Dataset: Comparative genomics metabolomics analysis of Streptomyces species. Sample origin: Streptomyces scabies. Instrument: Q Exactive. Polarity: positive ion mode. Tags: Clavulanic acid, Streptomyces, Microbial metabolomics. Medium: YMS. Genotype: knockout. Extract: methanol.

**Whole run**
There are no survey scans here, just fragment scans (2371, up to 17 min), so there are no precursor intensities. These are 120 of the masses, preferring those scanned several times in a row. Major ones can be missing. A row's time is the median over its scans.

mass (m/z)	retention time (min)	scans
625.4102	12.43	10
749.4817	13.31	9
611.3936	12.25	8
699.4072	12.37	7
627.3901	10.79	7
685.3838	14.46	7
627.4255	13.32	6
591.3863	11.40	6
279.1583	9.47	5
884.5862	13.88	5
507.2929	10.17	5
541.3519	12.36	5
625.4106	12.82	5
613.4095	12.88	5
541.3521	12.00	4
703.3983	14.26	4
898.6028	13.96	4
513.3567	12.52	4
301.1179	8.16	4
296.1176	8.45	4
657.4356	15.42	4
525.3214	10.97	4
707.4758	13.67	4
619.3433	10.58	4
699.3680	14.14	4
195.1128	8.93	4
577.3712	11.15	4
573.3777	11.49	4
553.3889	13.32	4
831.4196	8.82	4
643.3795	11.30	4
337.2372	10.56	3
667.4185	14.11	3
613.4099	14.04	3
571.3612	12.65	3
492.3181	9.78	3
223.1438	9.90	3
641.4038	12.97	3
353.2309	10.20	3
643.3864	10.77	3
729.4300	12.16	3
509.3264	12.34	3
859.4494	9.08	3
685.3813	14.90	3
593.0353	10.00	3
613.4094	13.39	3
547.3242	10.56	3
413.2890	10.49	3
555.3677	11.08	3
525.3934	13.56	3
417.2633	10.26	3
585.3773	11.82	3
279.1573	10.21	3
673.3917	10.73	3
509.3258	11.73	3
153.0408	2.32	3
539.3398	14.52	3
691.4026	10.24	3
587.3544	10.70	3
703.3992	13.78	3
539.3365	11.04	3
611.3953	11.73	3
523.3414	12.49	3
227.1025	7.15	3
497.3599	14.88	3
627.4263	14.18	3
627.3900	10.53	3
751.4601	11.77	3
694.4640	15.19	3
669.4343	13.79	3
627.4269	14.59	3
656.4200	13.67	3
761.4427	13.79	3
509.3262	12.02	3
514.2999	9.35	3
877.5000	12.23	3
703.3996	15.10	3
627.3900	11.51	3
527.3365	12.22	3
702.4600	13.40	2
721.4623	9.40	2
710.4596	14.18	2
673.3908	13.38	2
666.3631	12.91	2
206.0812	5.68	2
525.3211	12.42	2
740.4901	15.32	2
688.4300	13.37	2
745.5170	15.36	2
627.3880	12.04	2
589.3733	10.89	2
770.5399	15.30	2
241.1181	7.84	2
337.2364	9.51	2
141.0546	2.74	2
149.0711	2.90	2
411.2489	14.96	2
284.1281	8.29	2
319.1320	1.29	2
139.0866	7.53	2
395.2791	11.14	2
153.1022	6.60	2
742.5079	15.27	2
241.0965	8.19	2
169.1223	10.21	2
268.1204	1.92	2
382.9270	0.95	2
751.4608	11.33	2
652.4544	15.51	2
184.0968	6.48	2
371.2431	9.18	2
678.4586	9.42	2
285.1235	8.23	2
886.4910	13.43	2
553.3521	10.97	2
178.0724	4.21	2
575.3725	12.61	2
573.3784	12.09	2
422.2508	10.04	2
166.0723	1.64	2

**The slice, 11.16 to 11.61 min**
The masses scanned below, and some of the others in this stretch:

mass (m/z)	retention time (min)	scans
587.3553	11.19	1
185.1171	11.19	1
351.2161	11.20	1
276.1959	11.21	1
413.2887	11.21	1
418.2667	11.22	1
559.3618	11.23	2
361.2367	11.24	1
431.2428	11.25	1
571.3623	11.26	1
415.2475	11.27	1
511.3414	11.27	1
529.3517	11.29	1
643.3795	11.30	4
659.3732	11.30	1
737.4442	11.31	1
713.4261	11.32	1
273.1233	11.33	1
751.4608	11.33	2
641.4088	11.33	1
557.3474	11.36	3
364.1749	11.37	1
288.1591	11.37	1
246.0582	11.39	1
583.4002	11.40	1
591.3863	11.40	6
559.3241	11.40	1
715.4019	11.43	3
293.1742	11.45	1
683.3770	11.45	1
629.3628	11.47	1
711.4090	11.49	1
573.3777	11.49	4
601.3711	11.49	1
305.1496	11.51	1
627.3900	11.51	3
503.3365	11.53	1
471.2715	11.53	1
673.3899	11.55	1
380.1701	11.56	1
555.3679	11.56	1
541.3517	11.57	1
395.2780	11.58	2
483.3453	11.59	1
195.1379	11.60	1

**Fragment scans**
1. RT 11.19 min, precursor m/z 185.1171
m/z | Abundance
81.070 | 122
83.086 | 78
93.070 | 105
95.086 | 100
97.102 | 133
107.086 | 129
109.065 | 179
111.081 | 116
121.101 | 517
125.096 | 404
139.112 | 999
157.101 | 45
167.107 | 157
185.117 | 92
The ion is C10H17O3+. Estimated probability 1.00.
Peak formulas, by exact mass: 81.070: C6H9+; 83.086: C6H11+; 93.070: C7H9+ (C3H8O3 lost); 95.086: C7H11+ (C3H6O3 lost); 97.102: C7H13+ (C3H4O3 lost); 107.086: C8H11+ (C2H6O3 lost); 109.065: C7H9O+ (C3H8O2 lost); 111.081: C7H11O+ (C3H6O2 lost); 121.101: C9H13+ (CH2O2 + H2O lost); 125.096: C8H13O+ (C2H4O2 lost); 139.112: C9H15O+ (CH2O2 lost); 167.107: C10H15O2+ (H2O lost); 185.117: C10H17O3+ precursor

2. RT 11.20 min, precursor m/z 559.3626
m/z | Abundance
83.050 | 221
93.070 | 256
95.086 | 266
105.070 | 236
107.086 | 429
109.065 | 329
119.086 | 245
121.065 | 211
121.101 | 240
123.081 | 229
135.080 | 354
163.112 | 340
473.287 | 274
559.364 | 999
Tentative composition C33H51O7+. This ion alone may not settle the call. Estimated probability 0.72.
Peak formulas, by exact mass: 83.050: C5H7O+; 93.070: C7H9+; 95.086: C7H11+; 105.070: C8H9+; 107.086: C8H11+; 109.065: C7H9O+; 119.086: C9H11+; 121.065: C8H9O+; 121.101: C9H13+; 123.081: C8H11O+; 135.080: C9H11O+; 163.112: C11H15O+; 559.364: C33H51O7+ precursor

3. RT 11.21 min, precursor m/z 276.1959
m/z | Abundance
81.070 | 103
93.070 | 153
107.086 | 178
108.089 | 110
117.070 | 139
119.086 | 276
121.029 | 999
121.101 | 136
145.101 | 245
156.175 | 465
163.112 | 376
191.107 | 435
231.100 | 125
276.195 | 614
Likely formula C17H25NO2 ([M+H]+, ion C17H26NO2+). Estimated probability 0.79.
Peak formulas, by exact mass: 81.070: C6H9+; 93.070: C7H9+; 107.086: C8H11+; 117.070: C9H9+; 119.086: C9H11+; 121.029: C7H5O2+; 121.101: C9H13+; 145.101: C11H13+; 156.175: C10H22N+; 163.112: C11H15O+; 191.107: C12H15O2+ (C5H11N lost); 276.195: C17H26NO2+ precursor

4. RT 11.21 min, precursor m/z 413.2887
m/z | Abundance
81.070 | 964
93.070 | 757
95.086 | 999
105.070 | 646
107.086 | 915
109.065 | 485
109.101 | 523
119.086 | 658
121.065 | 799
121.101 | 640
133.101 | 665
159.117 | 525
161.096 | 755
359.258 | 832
Likely formula C23H40O6 ([M+H]+, ion C23H41O6+). Estimated probability 0.81.
Peak formulas, by exact mass: 81.070: C6H9+; 93.070: C7H9+; 95.086: C7H11+; 105.070: C8H9+; 107.086: C8H11+; 109.065: C7H9O+; 109.101: C8H13+; 119.086: C9H11+; 121.065: C8H9O+; 121.101: C9H13+; 133.101: C10H13+; 159.117: C12H15+; 161.096: C11H13O+; 359.258: C23H35O3+ (3 H2O lost)

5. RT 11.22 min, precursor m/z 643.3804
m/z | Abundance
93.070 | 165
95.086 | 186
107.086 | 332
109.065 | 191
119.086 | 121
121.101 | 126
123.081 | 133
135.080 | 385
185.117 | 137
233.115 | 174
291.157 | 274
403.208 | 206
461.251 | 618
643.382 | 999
Small ions: 135.080 C9H11O+, 123.081 C8H11O+, 121.101 C9H13+, 119.086 C9H11+, 109.065 C7H9O+, 107.086 C8H11+, 95.086 C7H11+, 93.070 C7H9+. Formula: undetermined. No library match.

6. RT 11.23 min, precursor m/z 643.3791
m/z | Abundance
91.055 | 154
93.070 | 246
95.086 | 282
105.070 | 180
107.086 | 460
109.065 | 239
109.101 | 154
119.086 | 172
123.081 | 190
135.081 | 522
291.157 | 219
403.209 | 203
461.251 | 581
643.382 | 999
Small ions: 135.081 C9H11O+, 123.081 C8H11O+, 119.086 C9H11+, 109.101 C8H13+, 109.065 C7H9O+, 107.086 C8H11+, 105.070 C8H9+, 95.086 C7H11+, 93.070 C7H9+, 91.055 C7H7+. Formula: undetermined. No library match.

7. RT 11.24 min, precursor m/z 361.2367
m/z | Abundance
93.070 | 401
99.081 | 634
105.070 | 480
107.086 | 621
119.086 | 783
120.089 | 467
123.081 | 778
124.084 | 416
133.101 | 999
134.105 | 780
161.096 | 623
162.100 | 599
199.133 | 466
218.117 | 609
Tentative composition C22H33O4+. Estimated probability 0.82.
Peak formulas, by exact mass: 93.070: C7H9+; 99.081: C6H11O+; 105.070: C8H9+; 107.086: C8H11+; 119.086: C9H11+; 123.081: C8H11O+; 133.101: C10H13+; 161.096: C11H13O+; 199.133: C11H19O3+

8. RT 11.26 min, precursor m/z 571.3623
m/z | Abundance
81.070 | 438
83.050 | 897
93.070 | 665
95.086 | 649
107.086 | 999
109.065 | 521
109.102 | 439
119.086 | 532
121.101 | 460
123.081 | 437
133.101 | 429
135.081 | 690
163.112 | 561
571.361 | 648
The ion is C34H51O7+. Estimated probability 1.00.
Peak formulas, by exact mass: 81.070: C6H9+; 83.050: C5H7O+; 93.070: C7H9+; 95.086: C7H11+; 107.086: C8H11+; 109.065: C7H9O+; 109.102: C8H13+; 119.086: C9H11+; 121.101: C9H13+; 123.081: C8H11O+; 133.101: C10H13+; 135.081: C9H11O+; 163.112: C11H15O+; 571.361: C34H51O7+ precursor

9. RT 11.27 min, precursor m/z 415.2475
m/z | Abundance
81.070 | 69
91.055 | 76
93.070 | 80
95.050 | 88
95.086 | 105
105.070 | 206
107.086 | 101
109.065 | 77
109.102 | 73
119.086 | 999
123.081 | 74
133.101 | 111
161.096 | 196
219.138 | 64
The ion is C25H35O5+. Estimated probability 0.98.
Peak formulas, by exact mass: 81.070: C6H9+; 91.055: C7H7+; 93.070: C7H9+; 95.050: C6H7O+; 95.086: C7H11+; 105.070: C8H9+; 107.086: C8H11+; 109.065: C7H9O+; 109.102: C8H13+; 119.086: C9H11+; 123.081: C8H11O+; 133.101: C10H13+; 161.096: C11H13O+; 219.138: C14H19O2+

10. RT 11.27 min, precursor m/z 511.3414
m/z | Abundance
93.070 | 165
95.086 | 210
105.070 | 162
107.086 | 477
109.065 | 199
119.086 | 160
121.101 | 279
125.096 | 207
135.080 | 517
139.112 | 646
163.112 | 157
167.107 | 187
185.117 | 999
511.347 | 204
The ion is C32H47O5+. Estimated probability 1.00.
Peak formulas, by exact mass: 93.070: C7H9+; 95.086: C7H11+; 105.070: C8H9+; 107.086: C8H11+; 109.065: C7H9O+; 119.086: C9H11+; 121.101: C9H13+; 125.096: C8H13O+; 135.080: C9H11O+; 139.112: C9H15O+; 163.112: C11H15O+; 167.107: C10H15O2+; 185.117: C10H17O3+; 511.347: C32H47O5+ precursor

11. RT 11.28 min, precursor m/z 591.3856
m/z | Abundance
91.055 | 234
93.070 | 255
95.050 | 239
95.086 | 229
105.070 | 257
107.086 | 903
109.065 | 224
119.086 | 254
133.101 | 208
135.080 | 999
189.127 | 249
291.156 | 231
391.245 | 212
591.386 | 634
Small ions: 135.080 C9H11O+, 133.101 C10H13+, 119.086 C9H11+, 109.065 C7H9O+, 107.086 C8H11+, 105.070 C8H9+, 95.086 C7H11+, 95.050 C6H7O+, 93.070 C7H9+, 91.055 C7H7+. Candidate ion formulas, none certain: C29H55N2O10+, score 0.22. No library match.

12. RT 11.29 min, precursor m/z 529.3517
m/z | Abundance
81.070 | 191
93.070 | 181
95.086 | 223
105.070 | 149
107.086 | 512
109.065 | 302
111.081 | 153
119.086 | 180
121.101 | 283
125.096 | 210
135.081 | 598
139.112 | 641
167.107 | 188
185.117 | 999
The ion is C32H49O6+. Estimated probability 0.97.
Peak formulas, by exact mass: 81.070: C6H9+; 93.070: C7H9+; 95.086: C7H11+; 105.070: C8H9+; 107.086: C8H11+; 109.065: C7H9O+; 111.081: C7H11O+; 119.086: C9H11+; 121.101: C9H13+; 125.096: C8H13O+; 135.081: C9H11O+; 139.112: C9H15O+; 167.107: C10H15O2+; 185.117: C10H17O3+

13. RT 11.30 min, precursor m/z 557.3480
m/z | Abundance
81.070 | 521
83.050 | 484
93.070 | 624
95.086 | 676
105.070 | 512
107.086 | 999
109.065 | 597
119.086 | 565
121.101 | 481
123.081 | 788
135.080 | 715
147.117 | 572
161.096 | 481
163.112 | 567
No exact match. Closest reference: carbenoxolone, CC1(C(=O)O)CCC2(C)CCC3(C)C(=CC(=O)C4C5(C)CCC(OC(=O)CCC(=O)O)C(C)(C)C5CCC43C)C2C1 ([M+H]+ 571.3629), shifted by -14.0157 (-CH2). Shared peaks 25, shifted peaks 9. That gives C33H48O7 ([M+H]+). Treat the relationship as a lead only.
Peak formulas, by exact mass: 81.070: C6H9+; 83.050: C5H7O+; 93.070: C7H9+; 95.086: C7H11+; 105.070: C8H9+; 107.086: C8H11+; 109.065: C7H9O+; 119.086: C9H11+; 121.101: C9H13+; 123.081: C8H11O+; 135.080: C9H11O+; 147.117: C11H15+; 161.096: C11H13O+; 163.112: C11H15O+

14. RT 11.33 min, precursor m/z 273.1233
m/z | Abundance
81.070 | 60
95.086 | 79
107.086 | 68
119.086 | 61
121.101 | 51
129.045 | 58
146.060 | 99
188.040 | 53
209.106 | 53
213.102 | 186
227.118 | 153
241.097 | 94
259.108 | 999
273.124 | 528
The ion is C15H17N2O3+. Estimated probability 0.99.
Possible structures for C15H16N2O3 [M+H]+ (probability): 3-methyl-2-(quinoline-2-carbonylamino)butanoic acid, CC(C)C(NC(=O)c1ccc2ccccc2n1)C(=O)O: 0.19; something else: 0.81
Peak formulas, by exact mass: 81.070: C6H9+; 95.086: C7H11+; 107.086: C8H11+; 119.086: C9H11+; 121.101: C9H13+; 129.045: C8H5N2+; 146.060: C9H8NO+; 213.102: C13H13N2O+ (C2H4O2 lost); 227.118: C14H15N2O+ (CH2O2 lost); 241.097: C14H13N2O2+ (CH4O lost); 259.108: C14H15N2O3+ (CH2 lost); 273.124: C15H17N2O3+ precursor

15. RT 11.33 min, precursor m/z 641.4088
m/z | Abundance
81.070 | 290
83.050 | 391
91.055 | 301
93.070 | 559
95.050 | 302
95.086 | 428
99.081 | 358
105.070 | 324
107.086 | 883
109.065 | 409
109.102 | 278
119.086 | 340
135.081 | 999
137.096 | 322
Small ions: 137.096 C9H13O+, 135.081 C9H11O+, 119.086 C9H11+, 109.102 C8H13+, 109.065 C7H9O+, 107.086 C8H11+, 105.070 C8H9+, 99.081 C6H11O+, 95.086 C7H11+, 95.050 C6H7O+, 93.070 C7H9+, 91.055 C7H7+, 83.050 C5H7O+, 81.070 C6H9+. Candidate ion formulas, none certain: C31H61O13+, score 0.24. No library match.

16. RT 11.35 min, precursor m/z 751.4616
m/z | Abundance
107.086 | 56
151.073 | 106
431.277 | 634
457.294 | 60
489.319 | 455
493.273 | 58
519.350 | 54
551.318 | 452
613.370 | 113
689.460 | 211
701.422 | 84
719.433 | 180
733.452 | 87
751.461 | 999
Tentative composition C39H68NaO12+. Estimated probability 0.65.
Possible structures for C39H68O12 [M+Na]+ (probability): CCC1(C2OC(C3OC(CO)(OCCOC)C(C)CC3C)CC2C)CCC(C2(C)CCC3(CC(O)C(C)C(C(C)C(OC)C(C)C(=O)O)O3)O2)O1: 0.10; something else: 0.90
Peak formulas, by exact mass: 107.086: C8H11+; 151.073: C7H12NaO2+; 431.277: C24H40NaO5+; 457.294: C26H42NaO5+; 489.319: C27H46NaO6+; 519.350: C25H52NaO9+; 689.460: C38H66NaO9+ (CH2O3 lost); 733.452: C39H66NaO11+ (H2O lost); 751.461: C39H68NaO12+ precursor

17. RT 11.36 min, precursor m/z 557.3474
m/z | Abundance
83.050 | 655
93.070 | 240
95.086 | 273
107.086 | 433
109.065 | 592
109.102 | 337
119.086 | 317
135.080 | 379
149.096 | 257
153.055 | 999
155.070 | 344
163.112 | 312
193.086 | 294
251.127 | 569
Likely formula C33H48O7 ([M+H]+, ion C33H49O7+). Estimated probability 0.77.
Possible structures for C33H48O7 [M+H]+ (probability): Kazusamycin, CCC(C=CC1OC(=O)C=CC1C)=CC(C)CC=CC(C)=CC(CO)C(=O)C(C)C(O)C(C)CC(C)=CC(=O)O: 0.10; something else: 0.90
Peak formulas, by exact mass: 83.050: C5H7O+; 93.070: C7H9+; 95.086: C7H11+; 107.086: C8H11+; 109.065: C7H9O+; 109.102: C8H13+; 119.086: C9H11+; 135.080: C9H11O+; 149.096: C10H13O+; 153.055: C8H9O3+; 155.070: C8H11O3+; 163.112: C11H15O+; 193.086: C11H13O3+; 251.127: C14H19O4+

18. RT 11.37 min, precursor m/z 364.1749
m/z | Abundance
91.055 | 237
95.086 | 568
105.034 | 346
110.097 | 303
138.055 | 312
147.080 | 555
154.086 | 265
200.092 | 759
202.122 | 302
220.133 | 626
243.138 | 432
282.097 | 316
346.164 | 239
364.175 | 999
The ion is C19H26NO6+. Estimated probability 0.99.
Peak formulas, by exact mass: 91.055: C7H7+; 95.086: C7H11+; 105.034: C7H5O+; 110.097: C7H12N+; 138.055: C7H8NO2+; 147.080: C10H11O+; 154.086: C8H12NO2+; 200.092: C9H14NO4+; 202.122: C13H16NO+; 220.133: C13H18NO2+; 243.138: C16H19O2+; 282.097: C13H16NO6+ (C6H10 lost); 364.175: C19H26NO6+ precursor

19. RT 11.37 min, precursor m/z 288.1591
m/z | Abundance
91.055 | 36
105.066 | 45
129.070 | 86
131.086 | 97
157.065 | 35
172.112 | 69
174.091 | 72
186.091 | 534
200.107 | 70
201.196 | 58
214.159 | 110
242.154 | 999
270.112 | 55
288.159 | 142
Likely formula C17H21NO3 ([M+H]+, ion C17H22NO3+). Estimated probability 0.95.
Peak formulas, by exact mass: 129.070: C10H9+; 131.086: C10H11+; 172.112: C12H14N+; 174.091: C11H12NO+; 186.091: C12H12NO+; 200.107: C13H14NO+ (C4H8O2 lost); 214.159: C15H20N+ (C2H2O3 lost); 242.154: C16H20NO+ (CH2O2 lost); 288.159: C17H22NO3+ precursor

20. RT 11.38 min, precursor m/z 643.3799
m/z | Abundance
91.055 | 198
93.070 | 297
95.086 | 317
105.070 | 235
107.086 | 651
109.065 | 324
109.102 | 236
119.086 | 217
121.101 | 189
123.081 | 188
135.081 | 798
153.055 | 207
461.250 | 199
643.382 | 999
Small ions: 153.055 C8H9O3+, 135.081 C9H11O+, 123.081 C8H11O+, 121.101 C9H13+, 119.086 C9H11+, 109.102 C8H13+, 109.065 C7H9O+, 107.086 C8H11+, 105.070 C8H9+, 95.086 C7H11+, 93.070 C7H9+, 91.055 C7H7+. Candidate ion formulas, none certain: C32H55N2O11+, score 0.46. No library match.

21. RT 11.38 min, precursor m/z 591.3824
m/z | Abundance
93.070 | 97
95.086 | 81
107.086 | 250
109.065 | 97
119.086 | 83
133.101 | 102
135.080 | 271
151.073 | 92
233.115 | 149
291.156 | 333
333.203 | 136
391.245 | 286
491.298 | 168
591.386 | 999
Small ions: 135.080 C9H11O+, 133.101 C10H13+, 119.086 C9H11+, 109.065 C7H9O+, 107.086 C8H11+, 95.086 C7H11+, 93.070 C7H9+. Formula: undetermined. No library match.

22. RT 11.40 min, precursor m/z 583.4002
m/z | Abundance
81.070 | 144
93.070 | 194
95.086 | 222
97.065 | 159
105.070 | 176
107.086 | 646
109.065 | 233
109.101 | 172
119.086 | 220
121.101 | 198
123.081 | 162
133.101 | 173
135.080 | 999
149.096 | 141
C36H55O6+ fits the precursor's mass; [M+H]+ of C36H54O6. Structure not assigned.
Peak formulas, by exact mass: 81.070: C6H9+; 93.070: C7H9+; 95.086: C7H11+; 97.065: C6H9O+; 105.070: C8H9+; 107.086: C8H11+; 109.065: C7H9O+; 109.101: C8H13+; 119.086: C9H11+; 121.101: C9H13+; 123.081: C8H11O+; 133.101: C10H13+; 135.080: C9H11O+; 149.096: C10H13O+

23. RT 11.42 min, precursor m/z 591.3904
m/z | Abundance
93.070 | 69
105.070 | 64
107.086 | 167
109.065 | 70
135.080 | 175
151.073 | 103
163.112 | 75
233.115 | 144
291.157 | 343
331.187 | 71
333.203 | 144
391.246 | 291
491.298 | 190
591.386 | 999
Small ions: 163.112 C11H15O+, 135.080 C9H11O+, 109.065 C7H9O+, 107.086 C8H11+, 105.070 C8H9+, 93.070 C7H9+. Formula: undetermined. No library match.

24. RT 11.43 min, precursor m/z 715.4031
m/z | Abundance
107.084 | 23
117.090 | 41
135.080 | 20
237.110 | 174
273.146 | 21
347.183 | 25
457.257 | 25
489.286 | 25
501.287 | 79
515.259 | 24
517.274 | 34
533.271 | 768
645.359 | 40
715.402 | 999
Tentative composition C38H60NaO11+. A better scan would help confirm this.

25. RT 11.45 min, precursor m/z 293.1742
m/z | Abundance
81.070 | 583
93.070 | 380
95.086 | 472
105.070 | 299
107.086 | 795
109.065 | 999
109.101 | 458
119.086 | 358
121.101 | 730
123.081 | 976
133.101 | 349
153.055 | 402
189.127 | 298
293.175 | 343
The ion is C17H25O4+. Estimated probability 0.99.
Peak formulas, by exact mass: 81.070: C6H9+; 93.070: C7H9+; 95.086: C7H11+; 105.070: C8H9+; 107.086: C8H11+; 109.065: C7H9O+; 109.101: C8H13+; 119.086: C9H11+; 121.101: C9H13+; 123.081: C8H11O+; 133.101: C10H13+; 153.055: C8H9O3+; 189.127: C13H17O+; 293.175: C17H25O4+ precursor

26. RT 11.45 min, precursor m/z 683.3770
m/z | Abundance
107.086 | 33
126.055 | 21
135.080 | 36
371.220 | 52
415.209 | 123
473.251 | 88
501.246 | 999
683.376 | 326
Tentative composition C37H56NaO10+. Estimated probability 0.63.
Peak formulas, by exact mass: 371.220: C21H32NaO4+; 415.209: C22H32NaO6+; 473.251: C25H38NaO7+; 501.246: C26H38NaO8+; 683.376: C37H56NaO10+ precursor

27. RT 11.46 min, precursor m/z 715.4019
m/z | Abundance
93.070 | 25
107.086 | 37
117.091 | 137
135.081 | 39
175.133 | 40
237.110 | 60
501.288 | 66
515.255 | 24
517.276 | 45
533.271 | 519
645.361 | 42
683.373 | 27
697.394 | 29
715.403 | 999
Small ions: 135.081 C9H11O+, 117.091 C6H13O2+, 107.086 C8H11+. Formula: undetermined. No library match.

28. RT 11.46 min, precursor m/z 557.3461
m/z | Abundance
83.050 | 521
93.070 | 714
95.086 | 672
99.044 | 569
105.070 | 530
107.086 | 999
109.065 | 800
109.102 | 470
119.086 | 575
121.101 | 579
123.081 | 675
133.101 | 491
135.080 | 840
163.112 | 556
The ion is C33H49O7+. Estimated probability 0.93.
Peak formulas, by exact mass: 83.050: C5H7O+; 93.070: C7H9+; 95.086: C7H11+; 99.044: C5H7O2+; 105.070: C8H9+; 107.086: C8H11+; 109.065: C7H9O+; 109.102: C8H13+; 119.086: C9H11+; 121.101: C9H13+; 123.081: C8H11O+; 133.101: C10H13+; 135.080: C9H11O+; 163.112: C11H15O+

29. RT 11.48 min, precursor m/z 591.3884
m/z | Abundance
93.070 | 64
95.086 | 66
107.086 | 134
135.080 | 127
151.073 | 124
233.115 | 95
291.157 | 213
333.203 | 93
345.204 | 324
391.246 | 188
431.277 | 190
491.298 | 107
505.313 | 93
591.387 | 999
Likely formula C32H56O8 ([M+Na]+, ion C32H56NaO8+). A better scan would help confirm this. Estimated probability 0.87.
Peak formulas, by exact mass: 93.070: C7H9+; 95.086: C7H11+; 107.086: C8H11+; 135.080: C9H11O+; 151.073: C7H12NaO2+; 233.115: C12H18NaO3+; 291.157: C15H24NaO4+; 333.203: C18H30NaO4+; 345.204: C19H30NaO4+; 391.246: C21H36NaO5+; 431.277: C24H40NaO5+; 491.298: C26H44NaO7+; 505.313: C27H46NaO7+ (C5H10O lost); 591.387: C32H56NaO8+ precursor

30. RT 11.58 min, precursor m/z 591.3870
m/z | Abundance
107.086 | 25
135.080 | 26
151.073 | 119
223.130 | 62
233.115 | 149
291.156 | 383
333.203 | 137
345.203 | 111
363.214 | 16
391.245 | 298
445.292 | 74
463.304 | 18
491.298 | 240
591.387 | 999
Likely formula C32H56O8 ([M+Na]+, ion C32H56NaO8+). Estimated probability 0.98.
Peak formulas, by exact mass: 107.086: C8H11+; 135.080: C9H11O+; 151.073: C7H12NaO2+; 223.130: C11H20NaO3+; 233.115: C12H18NaO3+; 291.156: C15H24NaO4+; 333.203: C18H30NaO4+; 345.203: C19H30NaO4+; 363.214: C19H32NaO5+; 391.245: C21H36NaO5+; 445.292: C25H42NaO5+; 463.304: C25H44NaO6+; 491.298: C26H44NaO7+; 591.387: C32H56NaO8+ precursor

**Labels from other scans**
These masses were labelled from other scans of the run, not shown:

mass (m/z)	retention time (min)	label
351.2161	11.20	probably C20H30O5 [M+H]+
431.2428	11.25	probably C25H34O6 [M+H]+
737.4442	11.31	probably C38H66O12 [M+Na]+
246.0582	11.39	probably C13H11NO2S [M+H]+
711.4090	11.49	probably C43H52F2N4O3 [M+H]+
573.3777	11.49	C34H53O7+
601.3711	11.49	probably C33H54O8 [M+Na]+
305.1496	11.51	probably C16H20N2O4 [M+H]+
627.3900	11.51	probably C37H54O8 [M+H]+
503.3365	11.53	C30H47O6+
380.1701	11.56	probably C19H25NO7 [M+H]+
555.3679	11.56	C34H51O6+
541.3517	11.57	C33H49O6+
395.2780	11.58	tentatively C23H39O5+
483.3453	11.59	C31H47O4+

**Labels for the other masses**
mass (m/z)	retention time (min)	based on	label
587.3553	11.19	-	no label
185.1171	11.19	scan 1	C10H17O3+
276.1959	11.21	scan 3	probably C17H25NO2 [M+H]+
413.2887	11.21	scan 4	probably C23H40O6 [M+H]+
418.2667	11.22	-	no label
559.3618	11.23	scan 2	tentatively C33H51O7+
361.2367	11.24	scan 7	tentatively C22H33O4+
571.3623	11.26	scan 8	C34H51O7+
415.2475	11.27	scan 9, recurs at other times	C25H35O5+ (perhaps background, or a peak's tail)
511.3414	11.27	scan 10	C32H47O5+
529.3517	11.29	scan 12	C32H49O6+
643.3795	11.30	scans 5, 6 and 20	no label
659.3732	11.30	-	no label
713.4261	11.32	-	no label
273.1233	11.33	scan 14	C15H17N2O3+
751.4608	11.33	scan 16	tentatively C39H68NaO12+
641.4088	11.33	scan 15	no label
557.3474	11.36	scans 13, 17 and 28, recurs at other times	probably C33H48O7 [M+H]+ (perhaps background, or a peak's tail)
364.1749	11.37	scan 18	C19H26NO6+
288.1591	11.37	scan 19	probably C17H21NO3 [M+H]+
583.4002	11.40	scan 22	probably C36H54O6 [M+H]+
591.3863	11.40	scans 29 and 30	probably C32H56O8 [M+Na]+
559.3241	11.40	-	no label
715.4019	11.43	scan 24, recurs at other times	tentatively C38H60NaO11+ (perhaps background, or a peak's tail)
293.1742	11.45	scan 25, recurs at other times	C17H25O4+ (perhaps background, or a peak's tail)
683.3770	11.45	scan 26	tentatively C37H56NaO10+
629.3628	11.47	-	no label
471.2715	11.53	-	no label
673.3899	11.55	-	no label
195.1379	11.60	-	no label